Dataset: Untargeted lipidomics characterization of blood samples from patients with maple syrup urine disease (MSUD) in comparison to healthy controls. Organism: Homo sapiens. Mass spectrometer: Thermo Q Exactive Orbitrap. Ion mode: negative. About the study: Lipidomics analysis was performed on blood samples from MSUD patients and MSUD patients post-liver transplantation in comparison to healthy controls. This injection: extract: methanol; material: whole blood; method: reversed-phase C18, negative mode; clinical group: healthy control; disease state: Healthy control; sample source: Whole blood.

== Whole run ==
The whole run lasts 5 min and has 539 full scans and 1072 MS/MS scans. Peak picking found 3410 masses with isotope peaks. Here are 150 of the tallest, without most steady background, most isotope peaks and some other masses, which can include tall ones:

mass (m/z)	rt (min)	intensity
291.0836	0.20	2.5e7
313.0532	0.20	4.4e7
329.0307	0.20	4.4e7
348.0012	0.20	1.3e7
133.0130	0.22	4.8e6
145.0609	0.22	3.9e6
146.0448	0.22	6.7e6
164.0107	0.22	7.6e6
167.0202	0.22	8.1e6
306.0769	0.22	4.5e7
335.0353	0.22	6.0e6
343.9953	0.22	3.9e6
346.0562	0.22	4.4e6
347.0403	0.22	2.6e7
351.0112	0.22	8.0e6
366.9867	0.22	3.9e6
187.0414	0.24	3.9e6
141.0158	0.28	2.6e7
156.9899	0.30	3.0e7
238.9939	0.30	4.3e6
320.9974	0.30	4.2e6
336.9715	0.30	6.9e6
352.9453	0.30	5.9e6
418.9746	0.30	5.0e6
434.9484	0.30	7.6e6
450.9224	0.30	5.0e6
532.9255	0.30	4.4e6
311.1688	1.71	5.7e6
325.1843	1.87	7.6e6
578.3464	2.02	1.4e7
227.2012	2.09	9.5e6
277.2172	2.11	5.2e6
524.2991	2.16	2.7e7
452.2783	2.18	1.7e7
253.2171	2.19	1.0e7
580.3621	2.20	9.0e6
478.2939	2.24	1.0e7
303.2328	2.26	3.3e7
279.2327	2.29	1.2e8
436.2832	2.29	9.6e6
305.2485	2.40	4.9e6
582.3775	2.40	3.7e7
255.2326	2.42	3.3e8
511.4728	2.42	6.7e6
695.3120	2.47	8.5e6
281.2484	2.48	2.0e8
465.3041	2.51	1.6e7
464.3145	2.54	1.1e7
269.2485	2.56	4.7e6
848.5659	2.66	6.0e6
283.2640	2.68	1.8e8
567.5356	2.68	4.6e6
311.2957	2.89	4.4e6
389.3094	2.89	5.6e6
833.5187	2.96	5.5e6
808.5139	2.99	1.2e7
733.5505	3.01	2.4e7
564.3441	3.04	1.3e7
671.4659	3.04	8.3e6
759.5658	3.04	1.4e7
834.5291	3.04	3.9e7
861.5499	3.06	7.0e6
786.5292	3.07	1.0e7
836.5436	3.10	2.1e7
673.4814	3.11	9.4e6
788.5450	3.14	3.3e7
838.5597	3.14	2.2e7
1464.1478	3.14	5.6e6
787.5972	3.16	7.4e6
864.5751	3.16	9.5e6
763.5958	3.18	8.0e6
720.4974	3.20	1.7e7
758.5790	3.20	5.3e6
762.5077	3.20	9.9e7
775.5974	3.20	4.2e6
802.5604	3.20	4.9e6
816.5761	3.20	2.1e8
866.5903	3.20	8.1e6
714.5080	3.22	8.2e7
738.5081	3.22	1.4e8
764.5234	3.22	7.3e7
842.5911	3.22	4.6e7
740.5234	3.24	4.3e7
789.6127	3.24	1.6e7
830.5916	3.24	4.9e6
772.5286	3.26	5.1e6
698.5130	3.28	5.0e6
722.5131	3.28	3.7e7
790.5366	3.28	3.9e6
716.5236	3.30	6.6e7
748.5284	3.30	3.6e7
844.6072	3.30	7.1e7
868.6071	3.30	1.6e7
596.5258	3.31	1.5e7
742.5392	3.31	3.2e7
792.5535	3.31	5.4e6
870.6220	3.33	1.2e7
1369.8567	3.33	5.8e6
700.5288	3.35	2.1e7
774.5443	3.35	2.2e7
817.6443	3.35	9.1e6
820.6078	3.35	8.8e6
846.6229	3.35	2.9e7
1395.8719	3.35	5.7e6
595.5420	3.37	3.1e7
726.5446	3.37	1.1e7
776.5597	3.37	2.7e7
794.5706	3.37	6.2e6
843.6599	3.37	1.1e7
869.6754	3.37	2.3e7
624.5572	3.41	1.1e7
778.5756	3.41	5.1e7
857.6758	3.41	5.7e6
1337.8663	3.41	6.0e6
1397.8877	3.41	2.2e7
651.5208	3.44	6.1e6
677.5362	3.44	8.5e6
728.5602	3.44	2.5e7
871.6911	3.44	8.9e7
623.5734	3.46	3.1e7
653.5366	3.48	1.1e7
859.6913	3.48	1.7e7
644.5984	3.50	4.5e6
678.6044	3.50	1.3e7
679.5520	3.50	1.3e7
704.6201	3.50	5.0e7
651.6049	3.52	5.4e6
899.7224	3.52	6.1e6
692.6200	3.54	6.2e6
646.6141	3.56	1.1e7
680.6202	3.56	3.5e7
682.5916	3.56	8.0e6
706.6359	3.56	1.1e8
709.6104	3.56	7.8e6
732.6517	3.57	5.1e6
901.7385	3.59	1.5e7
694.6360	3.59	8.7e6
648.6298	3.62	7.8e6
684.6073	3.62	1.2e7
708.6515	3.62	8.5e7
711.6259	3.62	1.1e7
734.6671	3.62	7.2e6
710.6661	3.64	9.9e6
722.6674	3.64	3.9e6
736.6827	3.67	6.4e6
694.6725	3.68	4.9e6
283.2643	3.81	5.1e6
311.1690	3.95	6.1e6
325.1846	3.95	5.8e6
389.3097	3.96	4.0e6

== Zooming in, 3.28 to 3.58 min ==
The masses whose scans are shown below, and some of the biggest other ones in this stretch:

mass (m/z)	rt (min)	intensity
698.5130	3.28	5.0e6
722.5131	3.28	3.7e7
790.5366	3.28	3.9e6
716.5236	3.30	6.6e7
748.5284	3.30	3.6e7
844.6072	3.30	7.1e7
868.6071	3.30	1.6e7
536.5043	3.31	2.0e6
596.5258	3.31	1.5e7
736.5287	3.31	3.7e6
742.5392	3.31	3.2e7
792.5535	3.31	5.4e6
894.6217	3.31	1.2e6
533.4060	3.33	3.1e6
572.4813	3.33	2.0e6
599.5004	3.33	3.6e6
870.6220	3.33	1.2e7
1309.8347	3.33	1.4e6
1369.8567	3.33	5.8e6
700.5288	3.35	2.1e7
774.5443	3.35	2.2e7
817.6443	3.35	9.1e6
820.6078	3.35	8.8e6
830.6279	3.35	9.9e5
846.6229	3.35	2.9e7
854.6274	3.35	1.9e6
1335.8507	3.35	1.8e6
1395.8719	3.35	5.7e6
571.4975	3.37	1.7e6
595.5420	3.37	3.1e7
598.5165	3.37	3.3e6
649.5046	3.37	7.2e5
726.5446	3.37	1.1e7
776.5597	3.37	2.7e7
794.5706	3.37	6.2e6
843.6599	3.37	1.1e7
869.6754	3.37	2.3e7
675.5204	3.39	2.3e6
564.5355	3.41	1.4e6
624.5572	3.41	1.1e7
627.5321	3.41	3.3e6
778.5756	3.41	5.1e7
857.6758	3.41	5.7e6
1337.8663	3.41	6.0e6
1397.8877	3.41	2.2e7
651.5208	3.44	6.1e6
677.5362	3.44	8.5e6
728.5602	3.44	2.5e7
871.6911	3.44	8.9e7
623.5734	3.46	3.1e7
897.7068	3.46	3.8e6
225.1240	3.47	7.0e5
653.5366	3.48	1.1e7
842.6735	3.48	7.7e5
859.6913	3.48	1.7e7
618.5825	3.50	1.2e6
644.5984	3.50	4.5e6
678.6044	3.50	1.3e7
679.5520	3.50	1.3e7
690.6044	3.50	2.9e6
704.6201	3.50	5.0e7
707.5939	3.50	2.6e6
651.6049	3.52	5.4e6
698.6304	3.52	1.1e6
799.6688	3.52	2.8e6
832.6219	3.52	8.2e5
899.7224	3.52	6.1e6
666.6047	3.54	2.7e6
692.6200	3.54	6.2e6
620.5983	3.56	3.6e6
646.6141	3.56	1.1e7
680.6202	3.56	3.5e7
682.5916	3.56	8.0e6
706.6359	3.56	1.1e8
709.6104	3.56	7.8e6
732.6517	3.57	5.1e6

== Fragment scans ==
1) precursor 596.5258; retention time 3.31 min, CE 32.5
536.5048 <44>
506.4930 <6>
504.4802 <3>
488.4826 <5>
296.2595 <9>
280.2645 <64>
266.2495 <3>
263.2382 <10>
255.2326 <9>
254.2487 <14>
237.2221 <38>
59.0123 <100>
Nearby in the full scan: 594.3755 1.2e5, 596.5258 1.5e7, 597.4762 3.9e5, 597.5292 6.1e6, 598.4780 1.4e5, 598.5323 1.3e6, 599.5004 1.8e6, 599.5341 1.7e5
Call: The ion is C36H70NO5-. Likely class: Sphingolipids.
Assigned peaks: 237.2221 = C16H29O-; 254.2487 = C16H32NO-; 255.2326 = C16H31O2-; 263.2382 = C18H31O-; 280.2645 = C18H34NO-; 296.2595 = C18H34NO2-; 488.4826 = C33H62NO-; 506.4930 = C33H64NO2- loss of C3H6O3; 536.5048 = C34H66NO3- loss of C2H4O2

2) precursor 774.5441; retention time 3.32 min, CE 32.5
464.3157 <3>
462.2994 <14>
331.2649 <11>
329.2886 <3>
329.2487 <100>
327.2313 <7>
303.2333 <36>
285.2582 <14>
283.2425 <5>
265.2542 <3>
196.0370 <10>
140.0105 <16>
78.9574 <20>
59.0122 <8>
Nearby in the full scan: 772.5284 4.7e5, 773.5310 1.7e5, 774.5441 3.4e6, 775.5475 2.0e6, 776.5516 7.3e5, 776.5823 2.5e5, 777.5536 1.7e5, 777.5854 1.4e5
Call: Tentatively the lipid PE O-40:7 (C45H78NO7P, [M-H]-).
Assigned peaks: 140.0105 = C2H7NO4P-; 196.0370 = C5H11NO5P-; 283.2425 = C21H31-; 285.2582 = C21H33-; 327.2313 = C22H31O2-; 329.2487 = C22H33O2-

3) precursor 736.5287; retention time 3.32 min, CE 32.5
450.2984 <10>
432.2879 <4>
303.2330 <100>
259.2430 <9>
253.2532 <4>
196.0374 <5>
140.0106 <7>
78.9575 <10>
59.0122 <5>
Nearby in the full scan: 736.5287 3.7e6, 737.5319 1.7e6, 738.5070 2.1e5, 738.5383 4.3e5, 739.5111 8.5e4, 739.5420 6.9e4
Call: Best ion formula, uncertain: C42H75NO7P-.
Assigned peaks: 140.0106 = C2H7NO4P-; 196.0374 = C5H11NO5P-; 253.2532 = C17H33O-; 259.2430 = C19H31-; 303.2330 = C20H31O2-; 432.2879 = C22H43NO5P-; 450.2984 = C22H45NO6P-

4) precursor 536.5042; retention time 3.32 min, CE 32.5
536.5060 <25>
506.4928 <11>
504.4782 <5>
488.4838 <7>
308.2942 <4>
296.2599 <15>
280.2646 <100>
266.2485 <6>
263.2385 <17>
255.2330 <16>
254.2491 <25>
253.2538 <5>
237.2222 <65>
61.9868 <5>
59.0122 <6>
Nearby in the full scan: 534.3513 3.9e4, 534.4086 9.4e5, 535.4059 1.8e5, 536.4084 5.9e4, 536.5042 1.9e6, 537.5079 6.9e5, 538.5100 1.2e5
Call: Comes out with scan 1, and together they fit one molecule, C34H67NO3, as [M+CH3COO]- there and [M-H]- here. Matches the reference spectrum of Cer 34:1;O2: C34H67NO3, ion [M-H]-. (ceramide).
Assigned peaks: 237.2222 = C16H29O-; 254.2491 = C16H32NO-; 255.2330 = C16H31O2-; 280.2646 = C18H34NO-; 488.4838 = C33H62NO- loss of CH4O2; 504.4782 = C33H62NO2- loss of CH4O; 506.4928 = C33H64NO2- loss of CH2O; 536.5060 = precursor

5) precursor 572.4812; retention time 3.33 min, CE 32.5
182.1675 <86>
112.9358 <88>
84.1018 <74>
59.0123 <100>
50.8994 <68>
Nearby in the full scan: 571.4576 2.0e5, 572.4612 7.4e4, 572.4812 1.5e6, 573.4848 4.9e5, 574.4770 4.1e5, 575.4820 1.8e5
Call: Comes out with scan 4, and together they fit one molecule, C34H67NO3, as [M-H]- there and [M+Cl]- here. That would make the ion C34H67ClNO3-.

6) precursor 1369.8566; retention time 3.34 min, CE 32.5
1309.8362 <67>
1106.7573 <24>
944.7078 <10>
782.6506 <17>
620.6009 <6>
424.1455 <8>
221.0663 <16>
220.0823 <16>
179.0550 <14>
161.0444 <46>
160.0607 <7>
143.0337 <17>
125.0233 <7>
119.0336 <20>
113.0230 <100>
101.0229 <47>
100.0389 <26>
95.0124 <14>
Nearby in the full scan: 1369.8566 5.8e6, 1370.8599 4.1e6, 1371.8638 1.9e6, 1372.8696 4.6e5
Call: Best ion formula, uncertain: C68H125N2O25-.

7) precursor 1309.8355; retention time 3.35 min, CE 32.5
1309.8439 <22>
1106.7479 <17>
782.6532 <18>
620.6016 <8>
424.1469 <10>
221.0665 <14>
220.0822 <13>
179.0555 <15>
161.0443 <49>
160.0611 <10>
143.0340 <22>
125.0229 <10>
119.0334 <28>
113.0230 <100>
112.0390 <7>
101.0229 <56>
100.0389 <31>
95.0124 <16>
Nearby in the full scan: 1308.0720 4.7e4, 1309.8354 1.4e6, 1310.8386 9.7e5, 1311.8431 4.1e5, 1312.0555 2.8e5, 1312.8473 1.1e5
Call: Comes out with scan 6, which has this ion among its fragments, so it may be a piece formed before the scan. From this scan alone: The ion is C66H121N2O23-.

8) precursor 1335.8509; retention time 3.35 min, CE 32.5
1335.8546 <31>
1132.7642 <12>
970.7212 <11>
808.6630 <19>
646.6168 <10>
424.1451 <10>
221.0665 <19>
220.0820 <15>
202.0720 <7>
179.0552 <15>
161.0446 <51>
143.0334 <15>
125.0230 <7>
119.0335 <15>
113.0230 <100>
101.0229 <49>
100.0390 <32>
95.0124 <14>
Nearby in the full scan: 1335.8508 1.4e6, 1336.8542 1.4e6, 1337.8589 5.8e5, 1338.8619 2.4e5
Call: Best ion formula, uncertain: C68H123N2O23-.

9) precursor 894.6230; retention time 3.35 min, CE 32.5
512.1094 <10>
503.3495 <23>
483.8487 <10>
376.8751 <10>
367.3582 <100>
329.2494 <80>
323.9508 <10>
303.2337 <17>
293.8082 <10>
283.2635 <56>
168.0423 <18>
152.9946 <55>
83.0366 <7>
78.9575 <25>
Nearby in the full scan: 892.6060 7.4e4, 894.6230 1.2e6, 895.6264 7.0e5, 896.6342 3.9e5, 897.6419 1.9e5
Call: Probably PE 44:5, C49H88NO8P, as [M+HCOO]-.
Assigned peaks: 152.9946 = C3H6O5P-; 168.0423 = C4H11NO4P-; 283.2635 = C18H35O2-; 367.3582 = C24H47O2-; 503.3495 = C27H52O6P-

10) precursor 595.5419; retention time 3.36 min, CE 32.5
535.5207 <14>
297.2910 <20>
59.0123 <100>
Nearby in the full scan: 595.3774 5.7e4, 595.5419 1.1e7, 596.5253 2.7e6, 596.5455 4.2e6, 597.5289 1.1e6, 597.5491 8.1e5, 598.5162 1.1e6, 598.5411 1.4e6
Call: Ion C36H71N2O4-, likely [M+CH3COO]- of C34H68N2O2; structure open. Much of the strong signal is not assigned to this ion.

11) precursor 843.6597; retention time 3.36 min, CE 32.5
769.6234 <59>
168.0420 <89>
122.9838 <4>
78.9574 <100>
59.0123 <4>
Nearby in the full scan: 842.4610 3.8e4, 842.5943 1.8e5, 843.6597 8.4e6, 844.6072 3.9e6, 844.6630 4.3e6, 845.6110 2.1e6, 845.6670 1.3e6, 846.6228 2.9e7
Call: Best ion formula, uncertain: C47H92N2O8P-.

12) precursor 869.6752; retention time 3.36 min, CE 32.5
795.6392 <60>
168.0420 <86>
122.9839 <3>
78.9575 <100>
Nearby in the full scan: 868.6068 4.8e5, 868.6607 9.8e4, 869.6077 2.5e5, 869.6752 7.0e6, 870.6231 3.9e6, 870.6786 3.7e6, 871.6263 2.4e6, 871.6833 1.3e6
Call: The ion is C49H94N2O8P-.

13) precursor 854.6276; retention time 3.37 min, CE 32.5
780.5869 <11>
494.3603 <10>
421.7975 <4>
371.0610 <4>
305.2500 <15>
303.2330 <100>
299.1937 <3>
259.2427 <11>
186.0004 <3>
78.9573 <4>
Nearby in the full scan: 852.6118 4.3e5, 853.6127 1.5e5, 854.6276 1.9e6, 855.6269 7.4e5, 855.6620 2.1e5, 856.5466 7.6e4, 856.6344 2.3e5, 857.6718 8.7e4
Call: Probably PC O-38:4, C46H86NO7P, as [M+CH3COO]-.
Assigned peaks: 259.2427 = C19H31-; 303.2330 = C20H31O2-; 494.3603 = C25H53NO6P-

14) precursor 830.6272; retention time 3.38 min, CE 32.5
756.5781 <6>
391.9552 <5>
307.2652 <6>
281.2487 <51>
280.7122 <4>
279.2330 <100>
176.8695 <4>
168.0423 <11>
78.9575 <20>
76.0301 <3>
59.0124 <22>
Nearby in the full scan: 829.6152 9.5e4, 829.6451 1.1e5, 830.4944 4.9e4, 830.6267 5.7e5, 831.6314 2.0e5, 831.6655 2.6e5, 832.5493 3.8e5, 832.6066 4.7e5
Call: Tentatively the lipid PC O-36:2 (C44H86NO7P, [M+CH3COO]-).
Assigned peaks: 168.0423 = C4H11NO4P-; 279.2330 = C18H31O2-; 281.2487 = C18H33O2-

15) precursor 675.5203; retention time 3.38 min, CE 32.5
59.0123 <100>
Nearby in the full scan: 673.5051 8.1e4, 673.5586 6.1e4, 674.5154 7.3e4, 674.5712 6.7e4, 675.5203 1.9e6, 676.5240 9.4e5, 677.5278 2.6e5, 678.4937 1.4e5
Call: Best ion formula, uncertain: C41H71O7-. A better scan would help confirm this. Much of the strong signal is not assigned to this ion.

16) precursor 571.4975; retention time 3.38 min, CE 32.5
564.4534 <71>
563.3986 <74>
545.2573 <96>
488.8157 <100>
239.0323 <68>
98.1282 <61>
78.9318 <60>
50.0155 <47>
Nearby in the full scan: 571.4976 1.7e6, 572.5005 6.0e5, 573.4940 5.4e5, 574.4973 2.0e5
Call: Elutes with scan 10, and the two masses fit one molecule, C34H68N2O2, as [M+CH3COO]- there and [M+Cl]- here. That would make the ion C34H68ClN2O2-.

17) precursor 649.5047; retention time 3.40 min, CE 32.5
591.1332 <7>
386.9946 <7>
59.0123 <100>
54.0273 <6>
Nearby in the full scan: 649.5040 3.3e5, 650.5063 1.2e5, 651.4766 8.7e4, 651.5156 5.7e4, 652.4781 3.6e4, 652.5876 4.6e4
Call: Best ion formula, uncertain: C39H69O7-. Much of the strong signal is not assigned to this ion.

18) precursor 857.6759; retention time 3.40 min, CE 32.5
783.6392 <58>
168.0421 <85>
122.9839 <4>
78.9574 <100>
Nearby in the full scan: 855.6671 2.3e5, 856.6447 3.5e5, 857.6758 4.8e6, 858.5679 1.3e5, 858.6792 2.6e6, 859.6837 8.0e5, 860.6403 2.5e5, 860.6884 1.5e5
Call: The ion is C48H94N2O8P-.

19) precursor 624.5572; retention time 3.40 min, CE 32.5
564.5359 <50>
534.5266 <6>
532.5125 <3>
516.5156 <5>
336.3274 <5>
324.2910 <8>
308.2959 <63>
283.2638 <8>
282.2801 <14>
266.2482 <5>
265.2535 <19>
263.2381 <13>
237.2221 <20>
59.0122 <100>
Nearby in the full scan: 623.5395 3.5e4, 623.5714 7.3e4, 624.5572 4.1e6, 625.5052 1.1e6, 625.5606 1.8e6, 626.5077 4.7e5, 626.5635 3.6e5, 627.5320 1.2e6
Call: The ion is C38H74NO5-. Likely class: Sphingolipids.
Assigned peaks: 237.2221 = C16H29O-; 263.2381 = C18H31O-; 265.2535 = C18H33O-; 266.2482 = C17H32NO-; 282.2801 = C18H36NO-; 283.2638 = C18H35O2-; 308.2959 = C20H38NO-; 324.2910 = C20H38NO2-; 564.5359 = C36H70NO3- loss of C2H4O2

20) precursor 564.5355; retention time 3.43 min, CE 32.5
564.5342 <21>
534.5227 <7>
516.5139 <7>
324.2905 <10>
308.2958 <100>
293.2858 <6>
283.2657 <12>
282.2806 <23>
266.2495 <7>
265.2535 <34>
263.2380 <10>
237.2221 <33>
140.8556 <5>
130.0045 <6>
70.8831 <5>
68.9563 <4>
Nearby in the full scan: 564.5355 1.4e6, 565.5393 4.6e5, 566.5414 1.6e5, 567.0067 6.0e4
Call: Elutes with scan 19, and together they fit one molecule, C36H71NO3, as [M+CH3COO]- there and [M-H]- here. Cer 36:1;O2, C36H71NO3, [M-H]- (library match). Belongs to ceramide.
Assigned peaks: 237.2221 = C16H29O-; 263.2380 = C18H31O-; 265.2535 = C18H33O-; 308.2958 = C20H38NO-; 324.2905 = C20H38NO2-; 516.5139 = C35H66NO- loss of CH4O2; 564.5342 = precursor

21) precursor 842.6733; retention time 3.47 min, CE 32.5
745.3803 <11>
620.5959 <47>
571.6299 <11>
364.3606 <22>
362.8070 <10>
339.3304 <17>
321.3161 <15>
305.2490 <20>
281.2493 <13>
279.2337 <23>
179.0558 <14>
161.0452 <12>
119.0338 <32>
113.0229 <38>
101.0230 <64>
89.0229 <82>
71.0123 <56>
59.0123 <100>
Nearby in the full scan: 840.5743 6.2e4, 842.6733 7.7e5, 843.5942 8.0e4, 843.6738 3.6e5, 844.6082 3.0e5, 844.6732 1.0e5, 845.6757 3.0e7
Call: The ion is C48H92NO10-. Much of the strong signal is not assigned to this ion.

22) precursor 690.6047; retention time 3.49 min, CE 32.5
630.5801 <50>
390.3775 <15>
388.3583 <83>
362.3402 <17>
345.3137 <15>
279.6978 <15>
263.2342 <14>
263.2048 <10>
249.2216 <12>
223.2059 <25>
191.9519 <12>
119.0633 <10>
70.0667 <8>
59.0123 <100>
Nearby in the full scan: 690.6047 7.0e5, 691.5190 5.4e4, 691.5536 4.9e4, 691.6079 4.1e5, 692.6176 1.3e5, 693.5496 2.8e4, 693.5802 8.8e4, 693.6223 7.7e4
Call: The ion is C43H80NO5-. This ion alone may not settle the call.

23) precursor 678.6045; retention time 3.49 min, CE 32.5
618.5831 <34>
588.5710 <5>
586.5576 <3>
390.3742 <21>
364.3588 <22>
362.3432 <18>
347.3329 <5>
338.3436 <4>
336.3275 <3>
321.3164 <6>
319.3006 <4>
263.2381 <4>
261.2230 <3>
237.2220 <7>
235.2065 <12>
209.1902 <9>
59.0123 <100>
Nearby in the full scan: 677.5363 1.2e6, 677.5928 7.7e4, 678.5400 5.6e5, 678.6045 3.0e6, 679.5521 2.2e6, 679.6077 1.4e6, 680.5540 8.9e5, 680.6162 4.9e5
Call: The ion is C42H80NO5-.

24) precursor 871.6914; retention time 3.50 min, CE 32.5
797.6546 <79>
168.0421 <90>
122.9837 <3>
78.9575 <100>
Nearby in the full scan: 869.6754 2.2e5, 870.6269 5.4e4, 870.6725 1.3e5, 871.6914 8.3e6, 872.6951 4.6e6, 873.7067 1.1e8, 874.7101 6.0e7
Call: Ion C49H96N2O8P-, likely [M+CH3COO]- of C47H93N2O6P; structure open. Likely class: Sphingolipids.
Assigned peaks: 168.0421 = C4H11NO4P-; 797.6546 = C46H90N2O6P- loss of C3H6O2

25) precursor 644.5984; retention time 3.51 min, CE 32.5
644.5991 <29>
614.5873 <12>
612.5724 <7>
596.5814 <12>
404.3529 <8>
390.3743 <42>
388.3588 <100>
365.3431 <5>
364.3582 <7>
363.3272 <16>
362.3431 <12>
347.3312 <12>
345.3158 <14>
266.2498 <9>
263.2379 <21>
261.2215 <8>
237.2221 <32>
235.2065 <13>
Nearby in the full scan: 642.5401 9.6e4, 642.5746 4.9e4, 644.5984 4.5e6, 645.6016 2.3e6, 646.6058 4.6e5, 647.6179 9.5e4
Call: Elutes with scan 22, and the two masses fit one molecule, C42H79NO3, as [M+HCOO]- there and [M-H]- here. The ion is then C42H78NO3-.
Assigned peaks: 235.2065 = C16H27O-; 237.2221 = C16H29O-; 261.2215 = C18H29O-; 263.2379 = C18H31O-; 345.3158 = C24H41O-; 347.3312 = C24H43O-; 364.3582 = C24H46NO-; 390.3743 = C26H48NO-; 404.3529 = C26H46NO2-; 612.5724 = C41H74NO2- loss of CH4O; 614.5873 = C41H76NO2- loss of CH2O; 644.5991 = precursor

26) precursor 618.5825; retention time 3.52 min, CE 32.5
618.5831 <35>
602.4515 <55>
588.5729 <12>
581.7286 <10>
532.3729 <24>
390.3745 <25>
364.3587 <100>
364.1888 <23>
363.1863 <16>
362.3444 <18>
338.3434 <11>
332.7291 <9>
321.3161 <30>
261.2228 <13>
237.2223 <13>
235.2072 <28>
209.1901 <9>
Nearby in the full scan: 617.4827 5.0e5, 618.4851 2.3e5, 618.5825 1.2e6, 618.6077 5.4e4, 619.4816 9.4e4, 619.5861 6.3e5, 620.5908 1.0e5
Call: Appears at about the same time as scan 23, whose fragments include this mass, so it may be a piece broken off in the ion source. From this scan alone: The ion is C40H76NO3-.

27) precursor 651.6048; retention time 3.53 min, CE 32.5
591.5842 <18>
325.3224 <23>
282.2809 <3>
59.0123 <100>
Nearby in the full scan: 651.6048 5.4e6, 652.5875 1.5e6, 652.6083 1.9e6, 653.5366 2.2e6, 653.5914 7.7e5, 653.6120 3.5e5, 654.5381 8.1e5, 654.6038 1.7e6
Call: The ion is C40H79N2O4-. Much of the strong signal is not assigned to this ion.

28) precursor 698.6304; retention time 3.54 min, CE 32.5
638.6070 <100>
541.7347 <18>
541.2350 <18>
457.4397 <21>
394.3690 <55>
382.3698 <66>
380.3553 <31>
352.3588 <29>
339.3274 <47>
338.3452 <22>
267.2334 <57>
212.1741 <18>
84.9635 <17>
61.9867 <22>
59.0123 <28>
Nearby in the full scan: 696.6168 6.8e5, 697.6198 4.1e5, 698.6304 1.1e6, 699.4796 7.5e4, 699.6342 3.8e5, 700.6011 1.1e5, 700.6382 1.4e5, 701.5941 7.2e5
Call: The ion is C42H84NO6-.

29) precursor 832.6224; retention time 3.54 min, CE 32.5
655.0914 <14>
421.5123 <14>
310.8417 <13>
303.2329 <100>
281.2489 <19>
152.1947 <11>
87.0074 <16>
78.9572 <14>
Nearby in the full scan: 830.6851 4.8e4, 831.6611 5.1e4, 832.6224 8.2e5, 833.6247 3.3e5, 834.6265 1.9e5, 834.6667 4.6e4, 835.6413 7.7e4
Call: Best ion formula, uncertain: C47H88NNaO7P-. This ion alone may not settle the call.

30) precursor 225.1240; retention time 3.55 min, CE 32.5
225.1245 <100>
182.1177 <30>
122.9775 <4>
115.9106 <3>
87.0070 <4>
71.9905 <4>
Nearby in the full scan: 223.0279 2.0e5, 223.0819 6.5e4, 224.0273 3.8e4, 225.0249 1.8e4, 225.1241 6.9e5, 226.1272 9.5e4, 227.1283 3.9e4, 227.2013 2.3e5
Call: Ion C11H17N2O3-, likely [M-H]- of C11H18N2O3; structure open. Likely class: Diazines. A better scan would help confirm this.
Structure candidates for C11H18N2O3 [M-H]-, most likely first: 24% pentobarbital, CCCC(C)C1(CC)C(=O)NC(=O)NC1=O; 18% Amobarbital, CCC1(CCC(C)C)C(=O)N=C(O)NC1=O; 5% 5-ethyl-5-pentan-3-yl-1,3-diazinane-2,4,6-trione, CCC(CC)C1(CC)C(=O)NC(=O)NC1=O; 5% 5-ethyl-5-pentyl-1,3-diazinane-2,4,6-trione, CCCCCC1(CC)C(=O)NC(=O)NC1=O; 3% 5-butyl-5-propyl-1,3-diazinane-2,4,6-trione, CCCCC1(CCC)C(=O)NC(=O)NC1=O; 45% not listed
Assigned peaks: 182.1177 = C10H16NO2- loss of HNCO; 225.1245 = precursor

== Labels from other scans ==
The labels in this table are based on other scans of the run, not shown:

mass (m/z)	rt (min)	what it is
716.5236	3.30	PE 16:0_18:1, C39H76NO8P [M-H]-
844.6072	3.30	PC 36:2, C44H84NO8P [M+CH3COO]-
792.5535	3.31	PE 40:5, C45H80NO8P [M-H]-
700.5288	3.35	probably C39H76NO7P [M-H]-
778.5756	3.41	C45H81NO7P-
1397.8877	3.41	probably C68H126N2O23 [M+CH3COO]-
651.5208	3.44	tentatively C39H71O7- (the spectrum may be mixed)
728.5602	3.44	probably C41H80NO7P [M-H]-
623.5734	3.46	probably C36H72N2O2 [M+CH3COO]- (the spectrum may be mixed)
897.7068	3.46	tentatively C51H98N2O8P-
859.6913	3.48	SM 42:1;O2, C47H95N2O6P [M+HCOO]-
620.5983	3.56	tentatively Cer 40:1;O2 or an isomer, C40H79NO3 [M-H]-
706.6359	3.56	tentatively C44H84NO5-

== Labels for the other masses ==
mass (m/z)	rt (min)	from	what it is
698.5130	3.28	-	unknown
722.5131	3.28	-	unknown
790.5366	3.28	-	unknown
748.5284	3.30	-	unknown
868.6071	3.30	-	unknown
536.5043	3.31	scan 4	putatively Cer 34:1;O2, C34H67NO3 [M-H]-
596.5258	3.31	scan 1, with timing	probably [M+CH3COO]- of the molecule that gives 536.5043 (putatively Cer 34:1;O2)
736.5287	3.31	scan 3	tentatively C42H75NO7P-
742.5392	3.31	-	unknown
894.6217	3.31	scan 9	likely PE 44:5, C49H88NO8P [M+HCOO]-
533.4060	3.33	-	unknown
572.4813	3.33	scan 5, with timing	probably [M+Cl]- of the molecule that gives 536.5043 (putatively Cer 34:1;O2)
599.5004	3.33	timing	probably [M+NO3]- of the molecule that gives 536.5043 (putatively Cer 34:1;O2)
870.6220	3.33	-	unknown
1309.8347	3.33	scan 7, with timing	C66H121N2O23-, probably an in-source fragment of the molecule that gives 1369.8567 (tentatively C68H125N2O25-)
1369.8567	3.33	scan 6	tentatively C68H125N2O25-
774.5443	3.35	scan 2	tentatively PE O-40:7, C45H78NO7P [M-H]-
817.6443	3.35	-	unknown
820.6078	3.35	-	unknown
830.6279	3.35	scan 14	tentatively PC O-36:2, C44H86NO7P [M+CH3COO]-
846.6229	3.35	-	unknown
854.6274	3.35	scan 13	likely PC O-38:4, C46H86NO7P [M+CH3COO]-
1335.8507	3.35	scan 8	tentatively C68H123N2O23-
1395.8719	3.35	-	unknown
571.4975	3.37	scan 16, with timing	probably [M+Cl]- of the molecule that gives 595.5420 (C34H68N2O2)
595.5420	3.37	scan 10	probably C34H68N2O2 [M+CH3COO]- (the spectrum may be mixed)
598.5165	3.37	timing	probably [M+NO3]- of the molecule that gives 595.5420 (C34H68N2O2)
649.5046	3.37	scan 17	tentatively C39H69O7- (the spectrum may be mixed)
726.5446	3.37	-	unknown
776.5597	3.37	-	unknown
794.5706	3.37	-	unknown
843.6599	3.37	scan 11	tentatively C47H92N2O8P-
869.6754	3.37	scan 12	probably C49H94N2O8P-
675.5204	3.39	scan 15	tentatively C41H71O7- (the spectrum may be mixed)
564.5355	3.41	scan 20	putatively Cer 36:1;O2, C36H71NO3 [M-H]-
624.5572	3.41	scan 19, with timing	probably [M+CH3COO]- of the molecule that gives 564.5355 (putatively Cer 36:1;O2)
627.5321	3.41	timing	probably [M+NO3]- of the molecule that gives 564.5355 (putatively Cer 36:1;O2)
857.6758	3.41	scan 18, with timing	probably [M+HCOO]- of the molecule that gives 871.6911 (C47H93N2O6P)
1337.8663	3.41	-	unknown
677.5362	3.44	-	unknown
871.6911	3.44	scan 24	probably C47H93N2O6P [M+CH3COO]-
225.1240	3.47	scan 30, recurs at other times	probably C11H18N2O3 [M-H]- (perhaps background, or a peak's tail)
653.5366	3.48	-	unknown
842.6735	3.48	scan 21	probably C48H92NO10- (the spectrum may be mixed)
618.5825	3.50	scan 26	probably C40H76NO3-
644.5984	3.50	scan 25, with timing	probably [M-H]- of the molecule that gives 690.6044 (C42H79NO3)
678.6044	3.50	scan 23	probably C42H80NO5-
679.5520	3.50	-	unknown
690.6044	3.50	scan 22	probably C43H80NO5-, which with 644.5984, 704.6201 and 707.5939 fits [M+HCOO]- of C42H79NO3
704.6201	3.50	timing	probably [M+CH3COO]- of the molecule that gives 690.6044 (C42H79NO3)
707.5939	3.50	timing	probably [M+NO3]- of the molecule that gives 690.6044 (C42H79NO3)
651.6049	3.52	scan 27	probably C40H79N2O4- (the spectrum may be mixed)
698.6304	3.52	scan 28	probably C42H84NO6-
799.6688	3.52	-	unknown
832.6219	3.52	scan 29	tentatively C47H88NNaO7P-
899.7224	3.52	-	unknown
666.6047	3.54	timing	probably [M+HCOO]- of the molecule that gives 620.5983 (tentatively Cer 40:1;O2 or an isomer)
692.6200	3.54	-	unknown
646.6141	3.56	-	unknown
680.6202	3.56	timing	probably [M+CH3COO]- of the molecule that gives 620.5983 (tentatively Cer 40:1;O2 or an isomer)
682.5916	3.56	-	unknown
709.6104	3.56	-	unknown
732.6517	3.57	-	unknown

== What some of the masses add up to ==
- At 3.31 min, 4 masses probably come from one molecule, putatively Cer 34:1;O2 (C34H67NO3): 536.5043 [M-H]-, 596.5258 [M+CH3COO]-, 572.4813 [M+Cl]- and 599.5004 [M+NO3]-.
- At 3.37 min, 3 masses probably come from one molecule, C34H68N2O2: 595.5420 [M+CH3COO]-, 571.4975 [M+Cl]- and 598.5165 [M+NO3]-.
- At 3.41 min, 3 masses probably come from one molecule, putatively Cer 36:1;O2 (C36H71NO3): 564.5355 [M-H]-, 624.5572 [M+CH3COO]- and 627.5321 [M+NO3]-.
- At 3.44 min, 2 masses probably come from one molecule, C47H93N2O6P: 871.6911 [M+CH3COO]- and 857.6758 [M+HCOO]-.
- At 3.50 min, 4 masses probably come from one molecule, C42H79NO3: 690.6044 [M+HCOO]-, 644.5984 [M-H]-, 704.6201 [M+CH3COO]- and 707.5939 [M+NO3]-.
- At 3.56 min, 3 masses probably come from one molecule, tentatively Cer 40:1;O2 or an isomer (C40H79NO3): 620.5983 [M-H]-, 666.6047 [M+HCOO]- and 680.6202 [M+CH3COO]-.